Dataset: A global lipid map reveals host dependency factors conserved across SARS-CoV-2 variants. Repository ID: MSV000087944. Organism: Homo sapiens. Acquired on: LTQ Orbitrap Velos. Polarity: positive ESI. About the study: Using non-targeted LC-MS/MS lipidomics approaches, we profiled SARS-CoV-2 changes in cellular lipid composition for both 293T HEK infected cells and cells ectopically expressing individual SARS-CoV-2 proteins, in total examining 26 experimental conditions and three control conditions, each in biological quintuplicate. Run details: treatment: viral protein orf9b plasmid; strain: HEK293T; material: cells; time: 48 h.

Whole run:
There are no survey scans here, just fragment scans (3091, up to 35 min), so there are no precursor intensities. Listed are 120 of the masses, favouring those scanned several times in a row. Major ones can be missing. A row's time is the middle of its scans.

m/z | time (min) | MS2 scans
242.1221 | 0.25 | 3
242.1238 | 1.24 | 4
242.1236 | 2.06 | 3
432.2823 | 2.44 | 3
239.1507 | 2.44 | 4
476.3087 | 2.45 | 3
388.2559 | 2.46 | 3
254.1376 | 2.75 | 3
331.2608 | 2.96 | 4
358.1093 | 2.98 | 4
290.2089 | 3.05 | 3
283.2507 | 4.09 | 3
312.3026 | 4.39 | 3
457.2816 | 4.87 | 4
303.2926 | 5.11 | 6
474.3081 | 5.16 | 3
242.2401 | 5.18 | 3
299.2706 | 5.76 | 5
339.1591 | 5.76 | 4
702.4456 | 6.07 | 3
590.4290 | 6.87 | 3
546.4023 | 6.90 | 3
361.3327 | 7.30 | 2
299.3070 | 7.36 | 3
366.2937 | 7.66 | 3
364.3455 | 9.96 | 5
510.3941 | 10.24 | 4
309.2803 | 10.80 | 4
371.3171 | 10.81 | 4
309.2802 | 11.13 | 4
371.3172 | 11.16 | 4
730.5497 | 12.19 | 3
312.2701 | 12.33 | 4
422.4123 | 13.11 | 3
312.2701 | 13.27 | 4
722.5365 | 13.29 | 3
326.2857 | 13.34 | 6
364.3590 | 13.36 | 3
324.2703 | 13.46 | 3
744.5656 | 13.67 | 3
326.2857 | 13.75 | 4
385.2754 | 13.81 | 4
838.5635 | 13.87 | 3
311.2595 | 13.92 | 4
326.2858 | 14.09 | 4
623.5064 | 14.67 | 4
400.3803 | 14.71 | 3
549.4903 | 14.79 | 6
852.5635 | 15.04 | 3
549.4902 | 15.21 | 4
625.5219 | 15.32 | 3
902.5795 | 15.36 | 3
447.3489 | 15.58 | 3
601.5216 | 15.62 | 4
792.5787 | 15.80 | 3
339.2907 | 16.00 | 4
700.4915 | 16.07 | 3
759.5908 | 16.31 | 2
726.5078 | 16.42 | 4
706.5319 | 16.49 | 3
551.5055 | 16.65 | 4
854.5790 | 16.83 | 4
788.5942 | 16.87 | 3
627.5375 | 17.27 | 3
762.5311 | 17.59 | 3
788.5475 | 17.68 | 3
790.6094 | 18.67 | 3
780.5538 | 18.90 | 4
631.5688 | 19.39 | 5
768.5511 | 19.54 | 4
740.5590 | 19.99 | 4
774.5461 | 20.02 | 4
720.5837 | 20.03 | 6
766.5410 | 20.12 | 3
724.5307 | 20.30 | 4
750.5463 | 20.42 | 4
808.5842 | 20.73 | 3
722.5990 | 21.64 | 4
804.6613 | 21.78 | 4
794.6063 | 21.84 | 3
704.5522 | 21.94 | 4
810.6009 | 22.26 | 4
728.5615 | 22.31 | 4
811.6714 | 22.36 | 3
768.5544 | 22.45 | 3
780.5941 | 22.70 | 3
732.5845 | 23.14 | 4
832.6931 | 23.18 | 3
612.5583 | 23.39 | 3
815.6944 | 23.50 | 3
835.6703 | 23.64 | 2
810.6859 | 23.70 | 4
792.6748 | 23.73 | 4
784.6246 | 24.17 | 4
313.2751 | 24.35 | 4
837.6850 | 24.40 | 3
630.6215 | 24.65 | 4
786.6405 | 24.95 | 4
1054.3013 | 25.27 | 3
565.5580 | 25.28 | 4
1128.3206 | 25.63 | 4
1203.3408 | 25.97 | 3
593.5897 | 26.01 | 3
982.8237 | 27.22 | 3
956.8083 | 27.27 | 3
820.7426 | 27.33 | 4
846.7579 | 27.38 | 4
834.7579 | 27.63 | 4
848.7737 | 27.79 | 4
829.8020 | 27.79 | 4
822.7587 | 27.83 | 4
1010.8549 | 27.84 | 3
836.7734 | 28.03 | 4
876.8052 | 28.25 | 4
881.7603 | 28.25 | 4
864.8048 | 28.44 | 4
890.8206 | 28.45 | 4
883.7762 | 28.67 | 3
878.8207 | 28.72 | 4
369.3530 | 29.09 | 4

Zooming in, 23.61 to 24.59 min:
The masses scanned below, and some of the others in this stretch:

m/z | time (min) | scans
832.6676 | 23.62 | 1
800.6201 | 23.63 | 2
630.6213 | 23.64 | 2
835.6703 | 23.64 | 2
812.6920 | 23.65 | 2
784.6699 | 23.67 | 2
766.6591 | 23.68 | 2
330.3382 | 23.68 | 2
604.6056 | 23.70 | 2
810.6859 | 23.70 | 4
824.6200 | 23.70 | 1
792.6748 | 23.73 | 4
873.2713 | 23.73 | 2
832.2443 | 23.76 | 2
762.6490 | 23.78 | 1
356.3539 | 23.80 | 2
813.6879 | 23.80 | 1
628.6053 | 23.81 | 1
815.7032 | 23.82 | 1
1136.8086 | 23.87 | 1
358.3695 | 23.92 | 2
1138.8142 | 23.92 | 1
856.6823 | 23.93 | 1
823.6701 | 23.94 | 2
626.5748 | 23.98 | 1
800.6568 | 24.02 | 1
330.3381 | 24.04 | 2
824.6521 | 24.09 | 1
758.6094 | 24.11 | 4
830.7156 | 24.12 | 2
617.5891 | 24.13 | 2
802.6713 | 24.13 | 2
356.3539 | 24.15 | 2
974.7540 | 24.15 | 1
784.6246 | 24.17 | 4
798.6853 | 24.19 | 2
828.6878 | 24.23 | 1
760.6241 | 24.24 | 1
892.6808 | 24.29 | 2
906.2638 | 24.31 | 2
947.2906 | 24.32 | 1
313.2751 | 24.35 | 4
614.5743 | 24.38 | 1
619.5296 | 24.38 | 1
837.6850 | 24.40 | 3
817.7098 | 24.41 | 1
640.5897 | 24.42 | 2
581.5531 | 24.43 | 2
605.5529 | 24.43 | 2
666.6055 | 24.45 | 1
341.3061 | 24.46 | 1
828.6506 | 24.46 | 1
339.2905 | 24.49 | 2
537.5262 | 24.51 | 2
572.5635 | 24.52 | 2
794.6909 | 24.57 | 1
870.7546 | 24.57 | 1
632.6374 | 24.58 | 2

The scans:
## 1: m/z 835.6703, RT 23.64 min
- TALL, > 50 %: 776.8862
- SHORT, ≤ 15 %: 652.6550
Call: The ion is C47H93N2NaO6P+. A better scan would help confirm this.

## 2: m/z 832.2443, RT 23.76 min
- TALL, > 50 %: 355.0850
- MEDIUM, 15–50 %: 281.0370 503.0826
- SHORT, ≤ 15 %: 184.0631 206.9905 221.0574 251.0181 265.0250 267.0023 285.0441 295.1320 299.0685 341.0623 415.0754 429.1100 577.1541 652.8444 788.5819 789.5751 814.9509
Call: Reads as siloxane background ion. A better scan would help confirm this. (p = 0.93)

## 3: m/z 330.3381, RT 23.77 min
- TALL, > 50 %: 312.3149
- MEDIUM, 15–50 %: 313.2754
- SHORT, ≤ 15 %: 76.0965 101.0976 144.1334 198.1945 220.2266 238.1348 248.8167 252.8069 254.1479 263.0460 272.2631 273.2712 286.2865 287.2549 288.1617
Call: Ion formula probably C20H44NO2+. Some main peaks are unassigned, so the spectrum may be mixed.

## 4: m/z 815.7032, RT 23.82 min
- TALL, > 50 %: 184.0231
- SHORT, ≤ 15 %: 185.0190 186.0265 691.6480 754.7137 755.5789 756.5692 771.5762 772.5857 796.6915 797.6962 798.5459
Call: Ion formula probably C47H96N2O6P+. A better scan would help confirm this.

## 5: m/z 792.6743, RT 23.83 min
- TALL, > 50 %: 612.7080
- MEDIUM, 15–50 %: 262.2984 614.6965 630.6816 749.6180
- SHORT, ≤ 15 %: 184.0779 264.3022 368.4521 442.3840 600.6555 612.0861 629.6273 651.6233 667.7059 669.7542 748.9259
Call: The ion is C48H90NO7+. A better scan would help confirm this. Some main peaks are unassigned, so the spectrum may be mixed.

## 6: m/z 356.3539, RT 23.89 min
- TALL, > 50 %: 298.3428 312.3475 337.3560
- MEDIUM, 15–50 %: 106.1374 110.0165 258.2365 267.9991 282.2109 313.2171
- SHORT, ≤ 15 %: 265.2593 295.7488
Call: Ion formula probably C22H46NO2+. Some main peaks are unassigned, so the spectrum may be mixed.

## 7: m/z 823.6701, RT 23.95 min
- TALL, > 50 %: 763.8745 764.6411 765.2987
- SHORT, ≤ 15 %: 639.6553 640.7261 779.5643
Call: The ion is C46H93N2NaO6P+. A better scan would help confirm this. Some main peaks are unassigned, so the spectrum may be mixed.

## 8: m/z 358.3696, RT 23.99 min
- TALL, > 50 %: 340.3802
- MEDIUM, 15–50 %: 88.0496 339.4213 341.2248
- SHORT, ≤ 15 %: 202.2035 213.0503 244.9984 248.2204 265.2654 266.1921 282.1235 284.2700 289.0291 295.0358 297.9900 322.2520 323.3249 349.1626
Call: Ion formula probably C22H48NO2+. Some main peaks are unassigned, so the spectrum may be mixed.

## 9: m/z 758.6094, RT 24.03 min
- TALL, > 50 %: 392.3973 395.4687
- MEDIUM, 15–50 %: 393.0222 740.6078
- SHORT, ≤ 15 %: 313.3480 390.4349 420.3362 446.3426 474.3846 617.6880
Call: Ion formula probably C43H85NO7P+.

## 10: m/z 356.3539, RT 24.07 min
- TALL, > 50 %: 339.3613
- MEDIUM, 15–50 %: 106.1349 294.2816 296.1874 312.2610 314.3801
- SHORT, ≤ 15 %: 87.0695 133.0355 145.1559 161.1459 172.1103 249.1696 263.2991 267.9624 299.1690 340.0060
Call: The ion is C22H46NO2+. Some main peaks are unassigned, so the spectrum may be mixed.

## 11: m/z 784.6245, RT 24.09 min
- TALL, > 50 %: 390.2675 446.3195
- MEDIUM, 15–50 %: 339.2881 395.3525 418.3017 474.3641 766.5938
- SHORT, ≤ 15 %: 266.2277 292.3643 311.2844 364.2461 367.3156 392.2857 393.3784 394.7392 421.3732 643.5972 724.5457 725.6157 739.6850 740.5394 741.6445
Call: Ion formula probably C45H87NO7P+.

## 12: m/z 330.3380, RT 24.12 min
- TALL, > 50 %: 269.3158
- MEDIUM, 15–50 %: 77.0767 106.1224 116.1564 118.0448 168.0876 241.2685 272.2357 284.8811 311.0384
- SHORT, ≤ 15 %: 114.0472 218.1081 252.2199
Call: Ion formula probably C20H44NO2+. Some main peaks are unassigned, so the spectrum may be mixed.

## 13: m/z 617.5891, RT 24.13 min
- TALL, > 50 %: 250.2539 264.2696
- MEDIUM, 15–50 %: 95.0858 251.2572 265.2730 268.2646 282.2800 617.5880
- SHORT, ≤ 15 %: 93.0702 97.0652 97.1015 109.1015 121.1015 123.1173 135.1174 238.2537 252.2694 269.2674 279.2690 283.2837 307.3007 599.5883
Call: Small ions: 135.1174 C10H15+, 123.1173 C9H15+, 121.1015 C9H13+, 109.1015 C8H13+, 97.1015 C7H13+, 97.0652 C6H9O+, 95.0858 C7H11+, 93.0702 C7H9+. No formula scored well. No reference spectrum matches.

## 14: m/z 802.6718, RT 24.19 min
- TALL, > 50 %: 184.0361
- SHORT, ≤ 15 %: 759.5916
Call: Ion formula probably C46H93NO7P+. A better scan would help confirm this.

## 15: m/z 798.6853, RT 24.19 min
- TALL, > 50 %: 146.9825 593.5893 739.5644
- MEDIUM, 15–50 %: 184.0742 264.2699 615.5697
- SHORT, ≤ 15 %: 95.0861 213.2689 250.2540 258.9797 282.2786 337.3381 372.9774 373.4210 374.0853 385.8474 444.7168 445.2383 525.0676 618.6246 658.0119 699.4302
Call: Ion formula probably C47H92NO8+. A better scan would help confirm this.

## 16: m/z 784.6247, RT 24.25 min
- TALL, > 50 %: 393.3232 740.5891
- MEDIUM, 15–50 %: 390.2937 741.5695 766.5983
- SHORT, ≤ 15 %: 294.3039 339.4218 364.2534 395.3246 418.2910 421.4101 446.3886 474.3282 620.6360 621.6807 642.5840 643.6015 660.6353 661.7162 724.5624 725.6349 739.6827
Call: Ion formula probably C45H87NO7P+. A better scan would help confirm this.

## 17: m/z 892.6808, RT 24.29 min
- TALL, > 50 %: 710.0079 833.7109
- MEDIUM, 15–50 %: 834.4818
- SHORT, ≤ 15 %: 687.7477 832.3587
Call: The ion is C50H96NNaO8P+. A better scan would help confirm this. Some main peaks are unassigned, so the spectrum may be mixed.

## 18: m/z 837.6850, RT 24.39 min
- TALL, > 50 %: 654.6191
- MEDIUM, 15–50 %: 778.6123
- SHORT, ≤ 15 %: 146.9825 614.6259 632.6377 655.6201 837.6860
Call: Likely the lipid SM 42:1;O2 (C47H95N2O6P, [M+Na]+). (p = 0.83).
Fragment ions:
- 837.6860 precursor
- 778.6123 C44H86NNaO6P+ (C3H9N lost)
- 146.9825 C2H5NaO4P+

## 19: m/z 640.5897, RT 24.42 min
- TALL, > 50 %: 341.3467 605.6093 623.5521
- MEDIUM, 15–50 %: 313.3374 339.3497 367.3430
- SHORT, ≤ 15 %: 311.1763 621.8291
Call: Ion formula probably C39H78NO5+. Some main peaks are unassigned, so the spectrum may be mixed.

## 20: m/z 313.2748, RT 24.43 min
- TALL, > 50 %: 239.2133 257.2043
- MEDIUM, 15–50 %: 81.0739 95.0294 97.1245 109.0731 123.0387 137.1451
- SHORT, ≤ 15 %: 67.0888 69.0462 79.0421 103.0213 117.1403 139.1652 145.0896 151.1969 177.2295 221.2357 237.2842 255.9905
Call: The ion is C19H37O3+. A better scan would help confirm this. Some main peaks are unassigned, so the spectrum may be mixed.

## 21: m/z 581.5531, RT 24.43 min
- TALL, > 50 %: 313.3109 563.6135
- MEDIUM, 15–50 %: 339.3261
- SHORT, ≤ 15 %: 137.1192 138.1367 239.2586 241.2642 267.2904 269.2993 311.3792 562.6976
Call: Ion formula probably C37H73O4+. Some main peaks are unassigned, so the spectrum may be mixed.

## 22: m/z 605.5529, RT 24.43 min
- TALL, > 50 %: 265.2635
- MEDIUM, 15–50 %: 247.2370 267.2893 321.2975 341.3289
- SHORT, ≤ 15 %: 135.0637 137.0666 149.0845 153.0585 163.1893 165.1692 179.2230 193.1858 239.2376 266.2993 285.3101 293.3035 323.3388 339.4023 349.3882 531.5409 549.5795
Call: Ion formula probably C39H73O4+. Some main peaks are unassigned, so the spectrum may be mixed.

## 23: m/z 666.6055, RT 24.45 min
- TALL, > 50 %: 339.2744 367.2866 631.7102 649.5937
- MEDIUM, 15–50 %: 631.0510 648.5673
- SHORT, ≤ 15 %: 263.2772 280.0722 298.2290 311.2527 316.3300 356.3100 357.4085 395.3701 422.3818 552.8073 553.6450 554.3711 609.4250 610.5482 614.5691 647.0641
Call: Ion formula probably C41H80NO5+. A better scan would help confirm this. Some main peaks are unassigned, so the spectrum may be mixed.

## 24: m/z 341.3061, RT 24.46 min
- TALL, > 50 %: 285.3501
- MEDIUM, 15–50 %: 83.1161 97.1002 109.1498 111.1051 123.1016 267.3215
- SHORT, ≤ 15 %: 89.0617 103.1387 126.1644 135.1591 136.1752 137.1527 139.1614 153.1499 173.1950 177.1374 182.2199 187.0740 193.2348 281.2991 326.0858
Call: The ion is C21H41O3+. A better scan would help confirm this. Some main peaks are unassigned, so the spectrum may be mixed.

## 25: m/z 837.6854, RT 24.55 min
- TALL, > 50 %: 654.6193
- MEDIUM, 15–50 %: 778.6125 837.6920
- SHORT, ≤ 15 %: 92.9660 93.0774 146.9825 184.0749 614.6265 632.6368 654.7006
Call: Likely the lipid SM 42:1;O2 (C47H95N2O6P, [M+Na]+). (p = 0.82).
Fragment ions:
- 837.6920 precursor
- 778.6125 C44H86NNaO6P+ (C3H9N lost)
- 146.9825 C2H5NaO4P+

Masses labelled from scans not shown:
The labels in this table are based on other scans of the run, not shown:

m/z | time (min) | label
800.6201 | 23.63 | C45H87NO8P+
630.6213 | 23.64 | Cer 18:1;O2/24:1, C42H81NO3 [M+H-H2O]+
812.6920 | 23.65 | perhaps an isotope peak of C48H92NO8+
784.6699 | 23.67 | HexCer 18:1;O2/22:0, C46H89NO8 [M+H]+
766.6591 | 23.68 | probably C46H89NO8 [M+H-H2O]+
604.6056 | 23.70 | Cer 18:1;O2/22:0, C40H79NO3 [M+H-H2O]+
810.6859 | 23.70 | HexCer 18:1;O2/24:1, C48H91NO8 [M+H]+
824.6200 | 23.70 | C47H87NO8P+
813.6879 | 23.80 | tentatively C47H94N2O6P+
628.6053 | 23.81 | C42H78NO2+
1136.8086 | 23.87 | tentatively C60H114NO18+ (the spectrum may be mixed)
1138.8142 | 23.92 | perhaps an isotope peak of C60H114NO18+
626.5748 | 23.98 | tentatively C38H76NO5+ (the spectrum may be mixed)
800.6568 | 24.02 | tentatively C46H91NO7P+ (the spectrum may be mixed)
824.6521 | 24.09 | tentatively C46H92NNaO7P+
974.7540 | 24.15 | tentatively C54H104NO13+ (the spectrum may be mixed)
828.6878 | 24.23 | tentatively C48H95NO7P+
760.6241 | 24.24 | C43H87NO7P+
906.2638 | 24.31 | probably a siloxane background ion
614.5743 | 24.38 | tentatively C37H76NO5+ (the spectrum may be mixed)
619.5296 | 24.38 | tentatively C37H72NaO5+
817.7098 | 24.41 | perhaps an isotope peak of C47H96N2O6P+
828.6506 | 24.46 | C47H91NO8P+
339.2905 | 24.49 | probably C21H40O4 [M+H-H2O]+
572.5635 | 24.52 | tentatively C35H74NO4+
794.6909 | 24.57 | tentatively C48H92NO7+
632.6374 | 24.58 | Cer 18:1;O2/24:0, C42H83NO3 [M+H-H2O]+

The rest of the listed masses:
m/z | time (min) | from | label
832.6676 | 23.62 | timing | probably [M+Na]+ of the molecule that gives 810.6859 (HexCer 18:1;O2/24:1)
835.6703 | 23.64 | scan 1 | probably C47H93N2NaO6P+
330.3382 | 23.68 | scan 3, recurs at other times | tentatively C20H44NO2+ (the spectrum may be mixed) (perhaps background, or a peak's tail)
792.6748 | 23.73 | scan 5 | probably C48H90NO7+ (the spectrum may be mixed)
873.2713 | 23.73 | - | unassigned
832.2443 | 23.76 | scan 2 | probably a siloxane background ion
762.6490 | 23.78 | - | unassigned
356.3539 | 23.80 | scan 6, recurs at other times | tentatively C22H46NO2+ (the spectrum may be mixed) (perhaps background, or a peak's tail)
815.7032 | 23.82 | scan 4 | tentatively C47H96N2O6P+
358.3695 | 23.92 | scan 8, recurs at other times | tentatively C22H48NO2+ (the spectrum may be mixed) (perhaps background, or a peak's tail)
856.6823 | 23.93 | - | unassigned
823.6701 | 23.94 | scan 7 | probably C46H93N2NaO6P+ (the spectrum may be mixed)
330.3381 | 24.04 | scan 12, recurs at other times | tentatively C20H44NO2+ (the spectrum may be mixed) (perhaps background, or a peak's tail)
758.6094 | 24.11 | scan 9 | tentatively C43H85NO7P+
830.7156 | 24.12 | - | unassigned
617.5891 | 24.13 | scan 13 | unassigned
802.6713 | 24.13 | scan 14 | tentatively C46H93NO7P+
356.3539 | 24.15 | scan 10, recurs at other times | probably C22H46NO2+ (the spectrum may be mixed) (perhaps background, or a peak's tail)
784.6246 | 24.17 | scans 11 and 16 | tentatively C45H87NO7P+
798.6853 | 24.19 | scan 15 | tentatively C47H92NO8+
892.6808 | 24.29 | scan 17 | probably C50H96NNaO8P+ (the spectrum may be mixed)
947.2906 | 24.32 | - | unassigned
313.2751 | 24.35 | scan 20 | probably C19H37O3+ (the spectrum may be mixed)
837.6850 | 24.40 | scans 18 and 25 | likely SM 42:1;O2, C47H95N2O6P [M+Na]+
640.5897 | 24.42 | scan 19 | tentatively C39H78NO5+ (the spectrum may be mixed)
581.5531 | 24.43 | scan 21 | tentatively C37H73O4+ (the spectrum may be mixed)
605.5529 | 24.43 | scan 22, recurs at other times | tentatively C39H73O4+ (the spectrum may be mixed) (perhaps background, or a peak's tail)
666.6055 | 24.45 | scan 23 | tentatively C41H80NO5+ (the spectrum may be mixed)
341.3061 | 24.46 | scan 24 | probably C21H41O3+ (the spectrum may be mixed)
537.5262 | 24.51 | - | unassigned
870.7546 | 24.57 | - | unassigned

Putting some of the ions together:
- At 23.70 min, 2 masses probably come from one molecule, HexCer 18:1;O2/24:1 (C48H91NO8): 810.6859 [M+H]+ and 832.6676 [M+Na]+.